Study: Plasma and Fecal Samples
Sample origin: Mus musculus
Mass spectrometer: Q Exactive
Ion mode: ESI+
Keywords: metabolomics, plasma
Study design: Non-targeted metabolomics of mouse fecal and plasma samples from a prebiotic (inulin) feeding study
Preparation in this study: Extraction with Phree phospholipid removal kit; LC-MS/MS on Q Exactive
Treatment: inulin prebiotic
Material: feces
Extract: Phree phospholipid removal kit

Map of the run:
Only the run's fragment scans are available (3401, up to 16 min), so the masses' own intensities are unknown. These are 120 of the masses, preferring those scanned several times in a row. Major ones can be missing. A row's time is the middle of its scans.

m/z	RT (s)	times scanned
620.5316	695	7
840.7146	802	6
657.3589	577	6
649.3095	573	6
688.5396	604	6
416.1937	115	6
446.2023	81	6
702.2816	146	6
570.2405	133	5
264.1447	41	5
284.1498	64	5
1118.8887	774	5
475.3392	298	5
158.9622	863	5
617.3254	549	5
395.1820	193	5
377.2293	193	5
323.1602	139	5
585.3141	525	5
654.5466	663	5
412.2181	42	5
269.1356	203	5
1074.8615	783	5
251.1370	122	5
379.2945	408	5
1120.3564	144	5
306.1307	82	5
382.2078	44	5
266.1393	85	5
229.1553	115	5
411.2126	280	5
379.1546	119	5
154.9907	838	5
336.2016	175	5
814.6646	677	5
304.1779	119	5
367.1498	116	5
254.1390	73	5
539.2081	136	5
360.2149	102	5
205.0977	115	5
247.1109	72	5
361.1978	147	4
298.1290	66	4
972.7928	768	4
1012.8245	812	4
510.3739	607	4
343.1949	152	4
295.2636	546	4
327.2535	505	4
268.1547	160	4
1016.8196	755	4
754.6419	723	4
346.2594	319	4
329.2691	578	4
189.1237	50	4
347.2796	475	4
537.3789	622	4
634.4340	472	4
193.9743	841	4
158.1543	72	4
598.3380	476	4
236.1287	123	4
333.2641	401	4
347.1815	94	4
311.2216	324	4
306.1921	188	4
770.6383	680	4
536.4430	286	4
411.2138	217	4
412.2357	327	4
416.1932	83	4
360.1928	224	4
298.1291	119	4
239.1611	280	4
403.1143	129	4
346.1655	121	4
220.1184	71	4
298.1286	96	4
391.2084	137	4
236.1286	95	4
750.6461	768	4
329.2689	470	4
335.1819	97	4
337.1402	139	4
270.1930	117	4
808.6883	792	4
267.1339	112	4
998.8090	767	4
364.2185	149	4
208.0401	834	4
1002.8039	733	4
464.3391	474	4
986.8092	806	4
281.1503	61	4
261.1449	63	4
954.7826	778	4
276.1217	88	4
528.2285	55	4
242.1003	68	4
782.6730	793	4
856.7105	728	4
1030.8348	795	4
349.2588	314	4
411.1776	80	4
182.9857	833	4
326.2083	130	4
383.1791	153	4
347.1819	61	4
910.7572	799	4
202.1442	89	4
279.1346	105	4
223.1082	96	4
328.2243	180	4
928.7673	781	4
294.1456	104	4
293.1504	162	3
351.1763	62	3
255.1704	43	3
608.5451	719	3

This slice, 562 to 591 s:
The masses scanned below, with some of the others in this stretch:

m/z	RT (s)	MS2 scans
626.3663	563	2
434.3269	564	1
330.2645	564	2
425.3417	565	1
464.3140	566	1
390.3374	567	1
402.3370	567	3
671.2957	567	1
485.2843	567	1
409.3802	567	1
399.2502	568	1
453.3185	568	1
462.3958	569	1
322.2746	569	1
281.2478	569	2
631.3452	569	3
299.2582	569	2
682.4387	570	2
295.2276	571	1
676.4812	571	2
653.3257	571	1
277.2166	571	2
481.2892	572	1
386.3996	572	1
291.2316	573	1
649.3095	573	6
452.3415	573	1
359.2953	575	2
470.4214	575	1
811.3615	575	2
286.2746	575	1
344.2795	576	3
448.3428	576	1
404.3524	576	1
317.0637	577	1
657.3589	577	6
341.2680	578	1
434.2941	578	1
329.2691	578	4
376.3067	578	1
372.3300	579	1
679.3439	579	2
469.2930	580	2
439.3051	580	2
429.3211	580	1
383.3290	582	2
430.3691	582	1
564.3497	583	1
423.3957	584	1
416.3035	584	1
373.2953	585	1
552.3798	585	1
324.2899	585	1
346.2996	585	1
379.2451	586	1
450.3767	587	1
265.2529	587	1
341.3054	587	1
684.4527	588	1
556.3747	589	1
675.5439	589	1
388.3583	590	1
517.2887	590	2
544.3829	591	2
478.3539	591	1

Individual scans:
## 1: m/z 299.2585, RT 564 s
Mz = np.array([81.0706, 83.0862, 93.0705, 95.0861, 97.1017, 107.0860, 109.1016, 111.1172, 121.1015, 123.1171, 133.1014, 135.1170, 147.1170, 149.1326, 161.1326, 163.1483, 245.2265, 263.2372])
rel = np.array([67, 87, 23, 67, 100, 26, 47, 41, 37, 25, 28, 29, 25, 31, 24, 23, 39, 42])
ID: Composition C18H35O3+; not identified further.
Peak formulas, by exact mass:
- 263.2372 C18H31O+ loss of 2 H2O
- 245.2265 C18H29+ loss of 3 H2O
- 163.1483 C12H19+
- 161.1326 C12H17+
- 149.1326 C11H17+
- 147.1170 C11H15+
- 135.1170 C10H15+
- 133.1014 C10H13+
- 123.1171 C9H15+
- 121.1015 C9H13+
- 111.1172 C8H15+
- 109.1016 C8H13+
- 107.0860 C8H11+
- 97.1017 C7H13+
- 95.0861 C7H11+
- 93.0705 C7H9+
- 83.0862 C6H11+
- 81.0706 C6H9+

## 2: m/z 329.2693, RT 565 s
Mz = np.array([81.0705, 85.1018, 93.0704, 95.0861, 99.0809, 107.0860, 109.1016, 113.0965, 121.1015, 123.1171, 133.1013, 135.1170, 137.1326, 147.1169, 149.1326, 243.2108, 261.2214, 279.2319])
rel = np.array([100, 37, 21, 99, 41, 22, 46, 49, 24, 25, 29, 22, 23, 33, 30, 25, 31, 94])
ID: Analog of FA 18:1;O2; mass difference +14.0157, +CH2. (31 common, 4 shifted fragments) So [M+H]+ of C19H36O4. Most simply one more CH2 (methylated form or homolog), position undetermined. Treat the relationship as a lead only.
Peak formulas, by exact mass:
- 279.2319 C18H31O2+
- 261.2214 C18H29O+
- 243.2108 C18H27+
- 149.1326 C11H17+
- 147.1169 C11H15+
- 137.1326 C10H17+
- 135.1170 C10H15+
- 133.1013 C10H13+
- 123.1171 C9H15+
- 121.1015 C9H13+
- 113.0965 C7H13O+
- 109.1016 C8H13+
- 107.0860 C8H11+
- 99.0809 C6H11O+
- 95.0861 C7H11+
- 93.0704 C7H9+
- 85.1018 C6H13+
- 81.0705 C6H9+

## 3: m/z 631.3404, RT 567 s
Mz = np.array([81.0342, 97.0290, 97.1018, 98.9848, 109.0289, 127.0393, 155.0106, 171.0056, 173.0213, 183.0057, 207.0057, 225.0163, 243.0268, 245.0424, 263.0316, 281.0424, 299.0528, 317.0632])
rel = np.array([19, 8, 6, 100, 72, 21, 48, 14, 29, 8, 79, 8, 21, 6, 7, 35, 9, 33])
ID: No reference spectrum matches. No formula scored well. Low-mass fragments fit 127.0393 C6H7O3+, 109.0289 C6H5O2+, 97.1018 C7H13+, 97.0290 C5H5O2+, 81.0342 C5H5O+.

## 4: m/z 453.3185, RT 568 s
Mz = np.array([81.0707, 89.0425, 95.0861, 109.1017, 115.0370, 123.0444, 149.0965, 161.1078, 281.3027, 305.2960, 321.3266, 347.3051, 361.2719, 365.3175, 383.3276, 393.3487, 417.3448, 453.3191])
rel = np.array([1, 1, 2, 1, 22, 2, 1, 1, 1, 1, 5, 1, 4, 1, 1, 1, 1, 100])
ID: Ion formula probably C24H46NaO6+.
Possible structures for C24H46O6 [M+Na]+ (probability):
- 17% Sorbitan stearate, CCCCCCCCCCCCCCCCCC(=O)OCC(O)C1OCC(O)C1O
- 83% none of these
Peak formulas, by exact mass:
- 453.3191 precursor
- 361.2719 C21H38NaO3+ loss of C3H8O3
- 123.0444 C7H7O2+
- 115.0370 C3H8NaO3+
- 95.0861 C7H11+
- 81.0707 C6H9+

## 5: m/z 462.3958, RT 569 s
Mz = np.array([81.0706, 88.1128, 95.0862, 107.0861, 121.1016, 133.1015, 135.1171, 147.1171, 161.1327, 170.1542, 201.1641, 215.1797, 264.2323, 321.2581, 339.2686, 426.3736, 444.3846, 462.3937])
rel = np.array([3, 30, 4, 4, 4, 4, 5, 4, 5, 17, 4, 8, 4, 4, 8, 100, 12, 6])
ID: C29H52NO3+; most likely C29H51NO3 as [M+H]+. No structure assigned. Likely class: Steroids and steroid derivatives.
Peak formulas, by exact mass:
- 462.3937 precursor
- 444.3846 C29H50NO2+ loss of H2O
- 426.3736 C29H48NO+ loss of 2 H2O
- 215.1797 C16H23+
- 201.1641 C15H21+
- 170.1542 C10H20NO+
- 161.1327 C12H17+
- 147.1171 C11H15+
- 135.1171 C10H15+
- 107.0861 C8H11+
- 88.1128 C5H14N+

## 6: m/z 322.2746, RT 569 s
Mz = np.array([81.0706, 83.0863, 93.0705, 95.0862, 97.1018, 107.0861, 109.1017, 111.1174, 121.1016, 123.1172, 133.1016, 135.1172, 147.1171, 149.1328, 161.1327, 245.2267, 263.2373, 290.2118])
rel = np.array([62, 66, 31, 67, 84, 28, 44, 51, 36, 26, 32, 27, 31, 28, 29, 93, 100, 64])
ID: Composition C20H36NO2+; not identified further.
Peak formulas, by exact mass:
- 263.2373 C18H31O+ loss of C2H5NO
- 245.2267 C18H29+ loss of C2H7NO2
- 161.1327 C12H17+
- 149.1328 C11H17+
- 147.1171 C11H15+
- 135.1172 C10H15+
- 133.1016 C10H13+
- 123.1172 C9H15+
- 121.1016 C9H13+
- 111.1174 C8H15+
- 109.1017 C8H13+
- 107.0861 C8H11+
- 97.1018 C7H13+
- 95.0862 C7H11+
- 93.0705 C7H9+
- 83.0863 C6H11+
- 81.0706 C6H9+

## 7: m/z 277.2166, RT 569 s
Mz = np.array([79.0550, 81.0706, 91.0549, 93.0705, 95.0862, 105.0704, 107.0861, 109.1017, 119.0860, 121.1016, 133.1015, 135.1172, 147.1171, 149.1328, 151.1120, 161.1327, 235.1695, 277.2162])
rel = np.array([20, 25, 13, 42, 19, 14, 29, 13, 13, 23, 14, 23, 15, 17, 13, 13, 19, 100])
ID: Composition C18H29O2+; not identified further.
Peak formulas, by exact mass:
- 277.2162 precursor
- 235.1695 C15H23O2+ loss of C3H6
- 161.1327 C12H17+
- 151.1120 C10H15O+
- 149.1328 C11H17+
- 147.1171 C11H15+
- 135.1172 C10H15+
- 133.1015 C10H13+
- 121.1016 C9H13+
- 119.0860 C9H11+
- 109.1017 C8H13+
- 107.0861 C8H11+
- 105.0704 C8H9+
- 95.0862 C7H11+
- 93.0705 C7H9+
- 91.0549 C7H7+
- 81.0706 C6H9+
- 79.0550 C6H7+

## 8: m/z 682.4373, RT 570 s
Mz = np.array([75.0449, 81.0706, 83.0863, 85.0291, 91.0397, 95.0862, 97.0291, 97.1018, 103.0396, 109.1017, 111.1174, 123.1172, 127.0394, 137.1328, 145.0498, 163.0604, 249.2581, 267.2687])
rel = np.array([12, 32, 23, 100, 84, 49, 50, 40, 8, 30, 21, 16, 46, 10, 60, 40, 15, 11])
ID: C33H64NO13+; most likely C33H60O13 as [M+NH4]+. No structure assigned.
Peak formulas, by exact mass:
- 267.2687 C18H35O+
- 249.2581 C18H33+
- 163.0604 C6H11O5+
- 145.0498 C6H9O4+
- 137.1328 C10H17+
- 127.0394 C6H7O3+
- 123.1172 C9H15+
- 111.1174 C8H15+
- 109.1017 C8H13+
- 103.0396 C4H7O3+
- 97.1018 C7H13+
- 97.0291 C5H5O2+
- 95.0862 C7H11+
- 91.0397 C3H7O3+
- 85.0291 C4H5O2+
- 83.0863 C6H11+
- 81.0706 C6H9+
- 75.0449 C3H7O2+

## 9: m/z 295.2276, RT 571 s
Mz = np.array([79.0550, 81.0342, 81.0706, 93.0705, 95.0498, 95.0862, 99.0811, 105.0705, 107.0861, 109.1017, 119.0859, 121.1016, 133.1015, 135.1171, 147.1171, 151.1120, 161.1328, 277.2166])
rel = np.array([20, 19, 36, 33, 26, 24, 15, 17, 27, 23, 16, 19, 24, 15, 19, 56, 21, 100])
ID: C18H31O3+; most likely C18H30O3 as [M+H]+. No structure assigned. Likely class: Fatty Acyls.
Peak formulas, by exact mass:
- 277.2166 C18H29O2+ loss of H2O
- 161.1328 C12H17+
- 151.1120 C10H15O+
- 147.1171 C11H15+
- 135.1171 C10H15+
- 133.1015 C10H13+
- 121.1016 C9H13+
- 119.0859 C9H11+
- 109.1017 C8H13+
- 107.0861 C8H11+
- 105.0705 C8H9+
- 99.0811 C6H11O+
- 95.0862 C7H11+
- 95.0498 C6H7O+
- 93.0705 C7H9+
- 81.0706 C6H9+
- 81.0342 C5H5O+
- 79.0550 C6H7+

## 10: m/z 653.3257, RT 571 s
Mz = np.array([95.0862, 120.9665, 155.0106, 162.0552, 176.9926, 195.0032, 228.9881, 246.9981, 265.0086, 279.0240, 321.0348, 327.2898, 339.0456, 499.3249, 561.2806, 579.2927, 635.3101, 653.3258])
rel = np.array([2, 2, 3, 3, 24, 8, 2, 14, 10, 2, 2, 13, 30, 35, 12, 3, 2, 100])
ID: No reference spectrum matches. No formula scored well. Low-mass fragments fit 95.0862 C7H11+.

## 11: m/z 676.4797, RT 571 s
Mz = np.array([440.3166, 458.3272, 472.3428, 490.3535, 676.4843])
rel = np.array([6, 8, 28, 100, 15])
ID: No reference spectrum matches. Candidate ion formulas, none certain: C39H66NO8+ 0.86. The first would be C39H65NO8 as [M+H]+. Under C39H66NO8+: peaks explained: 490.3535 C29H48NO5+, 472.3428 C29H46NO4+, 458.3272 C28H44NO4+, 440.3166 C28H42NO3+.

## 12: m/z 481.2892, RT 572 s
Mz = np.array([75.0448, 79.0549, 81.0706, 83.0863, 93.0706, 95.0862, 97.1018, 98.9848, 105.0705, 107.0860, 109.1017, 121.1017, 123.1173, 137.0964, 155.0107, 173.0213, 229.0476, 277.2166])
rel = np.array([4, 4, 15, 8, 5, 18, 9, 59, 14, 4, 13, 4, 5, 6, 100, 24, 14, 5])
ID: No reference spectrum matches. Candidate ion formulas, none certain: C23H42N2NaO7+ 0.16. Low-mass fragments fit 137.0964 C9H13O+, 123.1173 C9H15+, 109.1017 C8H13+, 105.0705 C8H9+, 97.1018 C7H13+, 95.0862 C7H11+, 83.0863 C6H11+, 81.0706 C6H9+.

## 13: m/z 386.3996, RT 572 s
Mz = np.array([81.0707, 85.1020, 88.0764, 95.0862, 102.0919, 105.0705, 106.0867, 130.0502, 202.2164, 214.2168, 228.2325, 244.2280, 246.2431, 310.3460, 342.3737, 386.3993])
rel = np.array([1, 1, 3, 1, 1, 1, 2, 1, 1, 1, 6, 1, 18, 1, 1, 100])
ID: Likely didecyl-bis(2-hydroxyethyl)azanium, CCCCCCCCCC[N+](CCO)(CCO)CCCCCCCCCC or a close isomer (C24H52NO2, [M]+).
Peak formulas, by exact mass:
- 386.3993 precursor
- 342.3737 C22H48NO+ loss of C2H4O
- 246.2431 C14H32NO2+
- 244.2280 C14H30NO2+
- 228.2325 C14H30NO+
- 214.2168 C13H28NO+
- 106.0867 C4H12NO2+
- 102.0919 C5H12NO+
- 95.0862 C7H11+
- 88.0764 C4H10NO+

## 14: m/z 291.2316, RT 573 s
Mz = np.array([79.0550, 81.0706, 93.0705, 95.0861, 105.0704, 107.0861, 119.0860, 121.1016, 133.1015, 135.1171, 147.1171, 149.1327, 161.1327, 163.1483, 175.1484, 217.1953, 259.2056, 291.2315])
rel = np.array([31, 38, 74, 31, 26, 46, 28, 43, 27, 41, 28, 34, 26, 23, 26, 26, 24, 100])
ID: Composition C19H31O2+; not identified further. Likely class: Fatty Acyls.
Peak formulas, by exact mass:
- 291.2315 precursor
- 259.2056 C18H27O+ loss of CH4O
- 217.1953 C16H25+ loss of C3H6O2
- 175.1484 C13H19+
- 163.1483 C12H19+
- 161.1327 C12H17+
- 149.1327 C11H17+
- 147.1171 C11H15+
- 135.1171 C10H15+
- 133.1015 C10H13+
- 121.1016 C9H13+
- 119.0860 C9H11+
- 107.0861 C8H11+
- 105.0704 C8H9+
- 95.0861 C7H11+
- 93.0705 C7H9+
- 81.0706 C6H9+
- 79.0550 C6H7+

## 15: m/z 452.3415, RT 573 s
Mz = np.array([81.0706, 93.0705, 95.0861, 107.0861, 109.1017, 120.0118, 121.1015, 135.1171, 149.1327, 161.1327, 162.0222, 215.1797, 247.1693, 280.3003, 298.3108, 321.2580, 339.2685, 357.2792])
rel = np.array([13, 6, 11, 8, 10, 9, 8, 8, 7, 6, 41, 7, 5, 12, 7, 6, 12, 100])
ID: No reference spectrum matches. No formula scored well. Low-mass fragments fit 161.1327 C12H17+, 149.1327 C11H17+, 135.1171 C10H15+, 121.1015 C9H13+, 109.1017 C8H13+, 107.0861 C8H11+, 95.0861 C7H11+, 93.0705 C7H9+, 81.0706 C6H9+.

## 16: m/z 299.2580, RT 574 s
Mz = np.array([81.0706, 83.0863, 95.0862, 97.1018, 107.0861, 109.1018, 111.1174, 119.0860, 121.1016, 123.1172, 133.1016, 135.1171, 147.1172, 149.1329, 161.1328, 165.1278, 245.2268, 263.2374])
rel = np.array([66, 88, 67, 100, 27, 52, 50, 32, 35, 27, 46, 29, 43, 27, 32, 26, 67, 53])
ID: C18H35O3+; most likely C18H34O3 as [M+H]+. No structure assigned.
Possible structures for C18H34O3 [M+H]+ (probability):
- 23% FA 18:1+1O, CCCCCCCCC1OC1CCCCCCCC(=O)O
- 5% 10-Oxooctadecanoic acid, CCCCCCCCC(=O)CCCCCCCCC(=O)O
- 4% 12-Oxooctadecanoic acid, CCCCCCC(=O)CCCCCCCCCCC(=O)O
- 68% none of these
Peak formulas, by exact mass:
- 263.2374 C18H31O+ loss of 2 H2O
- 245.2268 C18H29+ loss of 3 H2O
- 161.1328 C12H17+
- 149.1329 C11H17+
- 147.1172 C11H15+
- 135.1171 C10H15+
- 133.1016 C10H13+
- 123.1172 C9H15+
- 121.1016 C9H13+
- 119.0860 C9H11+
- 111.1174 C8H15+
- 109.1018 C8H13+
- 107.0861 C8H11+
- 97.1018 C7H13+
- 95.0862 C7H11+
- 83.0863 C6H11+
- 81.0706 C6H9+

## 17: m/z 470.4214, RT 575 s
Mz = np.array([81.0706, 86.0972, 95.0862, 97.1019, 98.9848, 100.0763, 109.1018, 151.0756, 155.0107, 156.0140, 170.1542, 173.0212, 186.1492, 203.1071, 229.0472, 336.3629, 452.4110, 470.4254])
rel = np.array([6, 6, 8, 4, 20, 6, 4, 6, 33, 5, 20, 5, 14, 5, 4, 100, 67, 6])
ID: C28H56NO4+; most likely C28H55NO4 as [M+H]+. No structure assigned.
Peak formulas, by exact mass:
- 470.4254 precursor
- 452.4110 C28H54NO3+ loss of H2O
- 336.3629 C23H46N+
- 186.1492 C10H20NO2+
- 170.1542 C10H20NO+
- 151.0756 C9H11O2+
- 109.1018 C8H13+
- 100.0763 C5H10NO+
- 97.1019 C7H13+
- 95.0862 C7H11+
- 86.0972 C5H12N+
- 81.0706 C6H9+

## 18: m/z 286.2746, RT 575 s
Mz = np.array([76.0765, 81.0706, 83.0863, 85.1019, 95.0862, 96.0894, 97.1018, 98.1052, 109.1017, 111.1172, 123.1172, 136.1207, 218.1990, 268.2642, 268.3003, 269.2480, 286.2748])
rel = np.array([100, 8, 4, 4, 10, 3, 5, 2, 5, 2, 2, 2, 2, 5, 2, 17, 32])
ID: [M+H]+ of C17H35NO2; a weak lead is N-(2-hydroxypropyl)tetradecanamide, CCCCCCCCCCCCCC(=O)NCC(C)O or something close to it. Likely class: Fatty Acyls.
Peak formulas, by exact mass:
- 286.2748 precursor
- 269.2480 C17H33O2+ loss of NH3
- 268.2642 C17H34NO+ loss of H2O
- 109.1017 C8H13+
- 97.1018 C7H13+
- 95.0862 C7H11+
- 85.1019 C6H13+
- 83.0863 C6H11+
- 81.0706 C6H9+
- 76.0765 C3H10NO+

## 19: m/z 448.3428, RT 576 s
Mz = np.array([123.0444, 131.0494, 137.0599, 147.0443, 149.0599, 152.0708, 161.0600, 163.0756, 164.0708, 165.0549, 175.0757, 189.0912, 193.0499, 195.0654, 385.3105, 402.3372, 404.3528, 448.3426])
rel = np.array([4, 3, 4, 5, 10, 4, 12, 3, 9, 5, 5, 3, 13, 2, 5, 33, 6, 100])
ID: Composition C27H46NO4+; not identified further.
Peak formulas, by exact mass:
- 448.3426 precursor
- 404.3528 C26H46NO2+ loss of CO2
- 402.3372 C26H44NO2+ loss of CH2O2
- 385.3105 C26H41O2+ loss of CH5NO2
- 195.0654 C10H11O4+
- 193.0499 C10H9O4+
- 189.0912 C12H13O2+
- 175.0757 C11H11O2+
- 165.0549 C9H9O3+
- 164.0708 C9H10NO2+
- 163.0756 C10H11O2+
- 161.0600 C10H9O2+
- 152.0708 C8H10NO2+
- 149.0599 C9H9O2+
- 147.0443 C9H7O2+
- 137.0599 C8H9O2+
- 131.0494 C9H7O+
- 123.0444 C7H7O2+

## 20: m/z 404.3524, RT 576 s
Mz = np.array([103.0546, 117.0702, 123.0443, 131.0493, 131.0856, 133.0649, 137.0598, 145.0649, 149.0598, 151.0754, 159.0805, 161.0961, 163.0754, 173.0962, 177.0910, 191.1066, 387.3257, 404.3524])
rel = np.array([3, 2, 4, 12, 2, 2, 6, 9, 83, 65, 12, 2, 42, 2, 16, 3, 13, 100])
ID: Composition C26H46NO2+; not identified further. Likely class: Carboxylic acids and derivatives.
Peak formulas, by exact mass:
- 404.3524 precursor
- 387.3257 C26H43O2+ loss of NH3
- 177.0910 C11H13O2+
- 163.0754 C10H11O2+
- 159.0805 C11H11O+
- 151.0754 C9H11O2+
- 149.0598 C9H9O2+
- 145.0649 C10H9O+
- 137.0598 C8H9O2+
- 131.0493 C9H7O+
- 123.0443 C7H7O2+

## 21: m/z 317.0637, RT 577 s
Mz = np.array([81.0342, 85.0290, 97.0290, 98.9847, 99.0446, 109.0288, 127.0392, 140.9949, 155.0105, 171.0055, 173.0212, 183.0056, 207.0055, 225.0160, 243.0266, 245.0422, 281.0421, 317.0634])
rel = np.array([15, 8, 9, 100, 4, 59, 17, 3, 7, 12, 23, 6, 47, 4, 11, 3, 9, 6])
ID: Composition C9H18O10P+; not identified further.
Peak formulas, by exact mass:
- 317.0634 precursor
- 281.0421 C9H14O8P+ loss of 2 H2O
- 243.0266 C6H12O8P+ loss of C3H6O2
- 225.0160 C6H10O7P+ loss of C3H8O3
- 207.0055 C6H8O6P+
- 183.0056 C4H8O6P+
- 173.0212 C3H10O6P+
- 171.0055 C3H8O6P+
- 155.0105 C3H8O5P+
- 127.0392 C6H7O3+
- 109.0288 C6H5O2+
- 99.0446 C5H7O2+
- 98.9847 H4O4P+
- 97.0290 C5H5O2+
- 85.0290 C4H5O2+
- 81.0342 C5H5O+

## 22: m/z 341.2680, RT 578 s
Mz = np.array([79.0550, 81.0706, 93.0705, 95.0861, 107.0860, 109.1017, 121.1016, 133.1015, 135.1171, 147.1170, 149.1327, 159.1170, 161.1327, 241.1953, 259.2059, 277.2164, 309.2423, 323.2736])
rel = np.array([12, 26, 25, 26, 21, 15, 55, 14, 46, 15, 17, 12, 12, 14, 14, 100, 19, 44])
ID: C20H37O4+; most likely C20H36O4 as [M+H]+. No structure assigned.
Possible structures for C20H36O4 [M+H]+ (probability):
- 35% dimethyl (E)-octadec-9-enedioate, COC(=O)CCCCCCCC=CCCCCCCCC(=O)OC
- 65% none of these
Peak formulas, by exact mass:
- 309.2423 C19H33O3+ loss of CH4O
- 277.2164 C18H29O2+
- 259.2059 C18H27O+
- 241.1953 C18H25+
- 161.1327 C12H17+
- 159.1170 C12H15+
- 149.1327 C11H17+
- 147.1170 C11H15+
- 135.1171 C10H15+
- 133.1015 C10H13+
- 121.1016 C9H13+
- 109.1017 C8H13+
- 107.0860 C8H11+
- 95.0861 C7H11+
- 93.0705 C7H9+
- 81.0706 C6H9+
- 79.0550 C6H7+

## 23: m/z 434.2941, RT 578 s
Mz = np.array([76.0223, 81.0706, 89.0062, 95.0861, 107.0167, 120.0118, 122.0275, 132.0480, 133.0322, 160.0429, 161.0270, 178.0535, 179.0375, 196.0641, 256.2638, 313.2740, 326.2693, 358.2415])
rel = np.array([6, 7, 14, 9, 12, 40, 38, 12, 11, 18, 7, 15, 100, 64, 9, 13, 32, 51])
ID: [M+H]+ of C22H43NO5S; a weak lead is CCCCCCCCCCCCCCCC(=O)NC(CSCC(O)CO)C(=O)O or something close to it. Likely class: Carboxylic acids and derivatives.
Peak formulas, by exact mass:
- 358.2415 C19H36NO3S+ loss of C3H8O2
- 326.2693 C19H36NO3+
- 313.2740 C19H37O3+
- 256.2638 C16H34NO+
- 196.0641 C6H14NO4S+
- 179.0375 C6H11O4S+
- 178.0535 C6H12NO3S+
- 161.0270 C6H9O3S+
- 160.0429 C6H10NO2S+
- 133.0322 C5H9O2S+
- 132.0480 C5H10NOS+
- 122.0275 C3H8NO2S+
- 120.0118 C3H6NO2S+
- 107.0167 C3H7O2S+
- 95.0861 C7H11+
- 89.0062 C3H5OS+
- 81.0706 C6H9+
- 76.0223 C2H6NS+

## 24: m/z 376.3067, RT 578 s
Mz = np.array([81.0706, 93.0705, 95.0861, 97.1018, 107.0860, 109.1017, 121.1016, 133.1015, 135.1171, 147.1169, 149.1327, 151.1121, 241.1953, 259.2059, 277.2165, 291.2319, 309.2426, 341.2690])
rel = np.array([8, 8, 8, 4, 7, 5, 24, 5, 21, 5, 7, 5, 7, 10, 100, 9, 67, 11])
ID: C20H42NO5+; most likely C20H38O5 as [M+NH4]+. No structure assigned. Likely class: Fatty Acyls.
Peak formulas, by exact mass:
- 341.2690 C20H37O4+ loss of H2O + NH3
- 309.2426 C19H33O3+
- 291.2319 C19H31O2+
- 277.2165 C18H29O2+
- 259.2059 C18H27O+
- 151.1121 C10H15O+
- 149.1327 C11H17+
- 147.1169 C11H15+
- 135.1171 C10H15+
- 133.1015 C10H13+
- 121.1016 C9H13+
- 109.1017 C8H13+
- 107.0860 C8H11+
- 97.1018 C7H13+
- 95.0861 C7H11+
- 93.0705 C7H9+
- 81.0706 C6H9+

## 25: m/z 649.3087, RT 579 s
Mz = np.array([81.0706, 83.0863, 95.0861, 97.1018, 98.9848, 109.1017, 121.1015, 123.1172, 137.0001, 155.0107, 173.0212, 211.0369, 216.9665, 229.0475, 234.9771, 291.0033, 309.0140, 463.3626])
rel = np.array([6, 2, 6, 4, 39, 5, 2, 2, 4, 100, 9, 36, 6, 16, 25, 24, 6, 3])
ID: Ion formula probably C27H55O13P2+.
Peak formulas, by exact mass:
- 309.0140 C6H15O10P2+
- 291.0033 C6H13O9P2+
- 234.9771 C3H9O8P2+
- 229.0475 C6H14O7P+
- 216.9665 C3H7O7P2+
- 211.0369 C6H12O6P+
- 173.0212 C3H10O6P+
- 155.0107 C3H8O5P+
- 137.0001 C3H6O4P+
- 109.1017 C8H13+
- 98.9848 H4O4P+
- 95.0861 C7H11+
- 81.0706 C6H9+

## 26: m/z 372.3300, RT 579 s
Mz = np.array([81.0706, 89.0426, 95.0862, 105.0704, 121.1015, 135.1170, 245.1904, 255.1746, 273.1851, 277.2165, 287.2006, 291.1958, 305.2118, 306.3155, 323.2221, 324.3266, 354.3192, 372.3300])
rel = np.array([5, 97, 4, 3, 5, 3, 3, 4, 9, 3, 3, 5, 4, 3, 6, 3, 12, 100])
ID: C22H46NOS+; most likely C22H45NOS as [M+H]+. No structure assigned.
Peak formulas, by exact mass:
- 372.3300 precursor
- 354.3192 C22H44NS+ loss of H2O
- 121.1015 C9H13+
- 95.0862 C7H11+
- 89.0426 C4H9S+
- 81.0706 C6H9+

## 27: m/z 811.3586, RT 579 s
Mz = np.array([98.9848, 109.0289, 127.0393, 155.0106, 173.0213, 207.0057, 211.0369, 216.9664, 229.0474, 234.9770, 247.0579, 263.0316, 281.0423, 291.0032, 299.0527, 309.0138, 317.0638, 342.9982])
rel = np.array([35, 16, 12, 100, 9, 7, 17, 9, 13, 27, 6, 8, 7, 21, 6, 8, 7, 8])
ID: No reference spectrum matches. No formula scored well. Low-mass fragments fit 127.0393 C6H7O3+, 109.0289 C6H5O2+.

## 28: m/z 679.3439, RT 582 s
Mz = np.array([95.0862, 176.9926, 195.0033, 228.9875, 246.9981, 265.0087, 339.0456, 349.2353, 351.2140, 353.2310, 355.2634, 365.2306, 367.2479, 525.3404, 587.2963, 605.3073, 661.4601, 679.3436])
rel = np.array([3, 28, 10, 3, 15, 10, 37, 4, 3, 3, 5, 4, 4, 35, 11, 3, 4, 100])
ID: Ion formula probably C30H57NaO13P+.
Peak formulas, by exact mass:
- 679.3436 precursor
- 587.2963 C27H49NaO10P+ loss of C3H8O3
- 525.3404 C27H50NaO8+
- 365.2306 C19H34NaO5+
- 353.2310 C18H34NaO5+
- 351.2140 C18H32NaO5+
- 349.2353 C19H34NaO4+
- 265.0087 C6H11NaO8P+
- 246.9981 C6H9NaO7P+
- 228.9875 C6H7NaO6P+
- 195.0033 C3H9NaO6P+
- 176.9926 C3H7NaO5P+
- 95.0862 C7H11+

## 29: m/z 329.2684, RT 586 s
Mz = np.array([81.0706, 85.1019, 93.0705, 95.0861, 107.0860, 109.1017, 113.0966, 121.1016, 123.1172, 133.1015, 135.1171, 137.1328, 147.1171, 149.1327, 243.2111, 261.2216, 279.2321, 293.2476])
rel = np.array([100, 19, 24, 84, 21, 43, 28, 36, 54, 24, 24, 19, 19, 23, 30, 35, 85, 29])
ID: A weak lead: FA 18:1;O2 methyl ester, C19H36O4, [M+H]+.
Peak formulas, by exact mass:
- 293.2476 C19H33O2+ loss of 2 H2O
- 279.2321 C18H31O2+
- 261.2216 C18H29O+
- 243.2111 C18H27+
- 149.1327 C11H17+
- 147.1171 C11H15+
- 137.1328 C10H17+
- 135.1171 C10H15+
- 133.1015 C10H13+
- 123.1172 C9H15+
- 121.1016 C9H13+
- 113.0966 C7H13O+
- 109.1017 C8H13+
- 107.0860 C8H11+
- 95.0861 C7H11+
- 93.0705 C7H9+
- 85.1019 C6H13+
- 81.0706 C6H9+

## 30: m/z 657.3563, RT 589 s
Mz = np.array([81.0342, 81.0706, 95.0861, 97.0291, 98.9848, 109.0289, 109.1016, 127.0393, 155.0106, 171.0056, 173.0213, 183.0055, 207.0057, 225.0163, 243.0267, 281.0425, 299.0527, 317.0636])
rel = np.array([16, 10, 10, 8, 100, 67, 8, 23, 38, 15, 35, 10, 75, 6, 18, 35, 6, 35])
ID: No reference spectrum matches. No formula scored well. Low-mass fragments fit 127.0393 C6H7O3+, 109.1016 C8H13+, 109.0289 C6H5O2+, 97.0291 C5H5O2+, 95.0861 C7H11+, 81.0706 C6H9+, 81.0342 C5H5O+.

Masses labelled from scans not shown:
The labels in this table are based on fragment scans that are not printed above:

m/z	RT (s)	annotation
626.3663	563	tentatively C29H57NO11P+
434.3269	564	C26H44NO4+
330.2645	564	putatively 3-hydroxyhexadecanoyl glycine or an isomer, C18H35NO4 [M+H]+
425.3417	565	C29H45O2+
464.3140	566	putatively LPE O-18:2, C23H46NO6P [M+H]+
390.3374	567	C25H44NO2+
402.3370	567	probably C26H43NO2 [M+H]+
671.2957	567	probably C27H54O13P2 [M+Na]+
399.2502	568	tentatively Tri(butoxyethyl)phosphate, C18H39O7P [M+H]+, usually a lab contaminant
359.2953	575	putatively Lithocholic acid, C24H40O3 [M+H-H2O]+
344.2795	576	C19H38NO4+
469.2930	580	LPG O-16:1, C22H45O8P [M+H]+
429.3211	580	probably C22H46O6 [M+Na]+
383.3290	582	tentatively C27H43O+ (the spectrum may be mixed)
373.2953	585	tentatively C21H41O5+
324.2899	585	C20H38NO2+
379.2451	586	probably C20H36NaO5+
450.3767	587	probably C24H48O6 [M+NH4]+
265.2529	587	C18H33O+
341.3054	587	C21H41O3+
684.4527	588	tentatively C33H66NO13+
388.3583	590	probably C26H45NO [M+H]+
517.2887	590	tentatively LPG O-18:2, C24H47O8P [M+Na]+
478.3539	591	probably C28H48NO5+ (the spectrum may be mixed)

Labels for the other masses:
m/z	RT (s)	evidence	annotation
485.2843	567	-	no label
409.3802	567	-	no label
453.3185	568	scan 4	tentatively C24H46NaO6+
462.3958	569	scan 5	probably C29H51NO3 [M+H]+
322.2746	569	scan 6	C20H36NO2+
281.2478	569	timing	probably [M+H-H2O]+ of the molecule that gives 299.2582 (C18H34O3)
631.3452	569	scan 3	no label
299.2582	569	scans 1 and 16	probably C18H34O3 [M+H]+
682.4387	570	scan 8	probably C33H60O13 [M+NH4]+
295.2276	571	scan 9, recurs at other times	probably C18H30O3 [M+H]+ (perhaps background, or a peak's tail)
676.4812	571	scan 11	no label
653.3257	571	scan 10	no label
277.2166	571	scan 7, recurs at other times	C18H29O2+ (perhaps background, or a peak's tail)
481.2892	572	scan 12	no label
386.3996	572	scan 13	likely didecyl-bis(2-hydroxyethyl)azanium or an isomer, C24H52NO2 [M]+, usually a lab contaminant
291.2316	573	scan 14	C19H31O2+
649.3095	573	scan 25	tentatively C27H55O13P2+
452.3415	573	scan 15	no label
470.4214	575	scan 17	probably C28H55NO4 [M+H]+
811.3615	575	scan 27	no label
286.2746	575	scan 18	tentatively N-(2-hydroxypropyl)tetradecanamide or an isomer, C17H35NO2 [M+H]+, usually a lab contaminant
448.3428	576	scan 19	C27H46NO4+
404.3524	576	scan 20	C26H46NO2+
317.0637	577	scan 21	C9H18O10P+
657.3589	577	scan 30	no label
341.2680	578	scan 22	probably C20H36O4 [M+H]+
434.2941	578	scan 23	tentatively CCCCCCCCCCCCCCCC(=O)NC(CSCC(O)CO)C(=O)O or an isomer, C22H43NO5S [M+H]+
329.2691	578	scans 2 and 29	tentatively FA 18:1;O2 methyl ester, C19H36O4 [M+H]+
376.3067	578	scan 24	probably C20H38O5 [M+NH4]+
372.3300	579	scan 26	probably C22H45NOS [M+H]+
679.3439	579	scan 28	tentatively C30H57NaO13P+
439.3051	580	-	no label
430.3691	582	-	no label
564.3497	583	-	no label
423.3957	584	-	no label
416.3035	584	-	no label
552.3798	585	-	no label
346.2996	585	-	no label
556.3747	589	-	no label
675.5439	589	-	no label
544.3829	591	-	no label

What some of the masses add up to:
- At 569 s, 2 masses probably come from one molecule, C18H34O3: 299.2582 [M+H]+ and 281.2478 [M+H-H2O]+.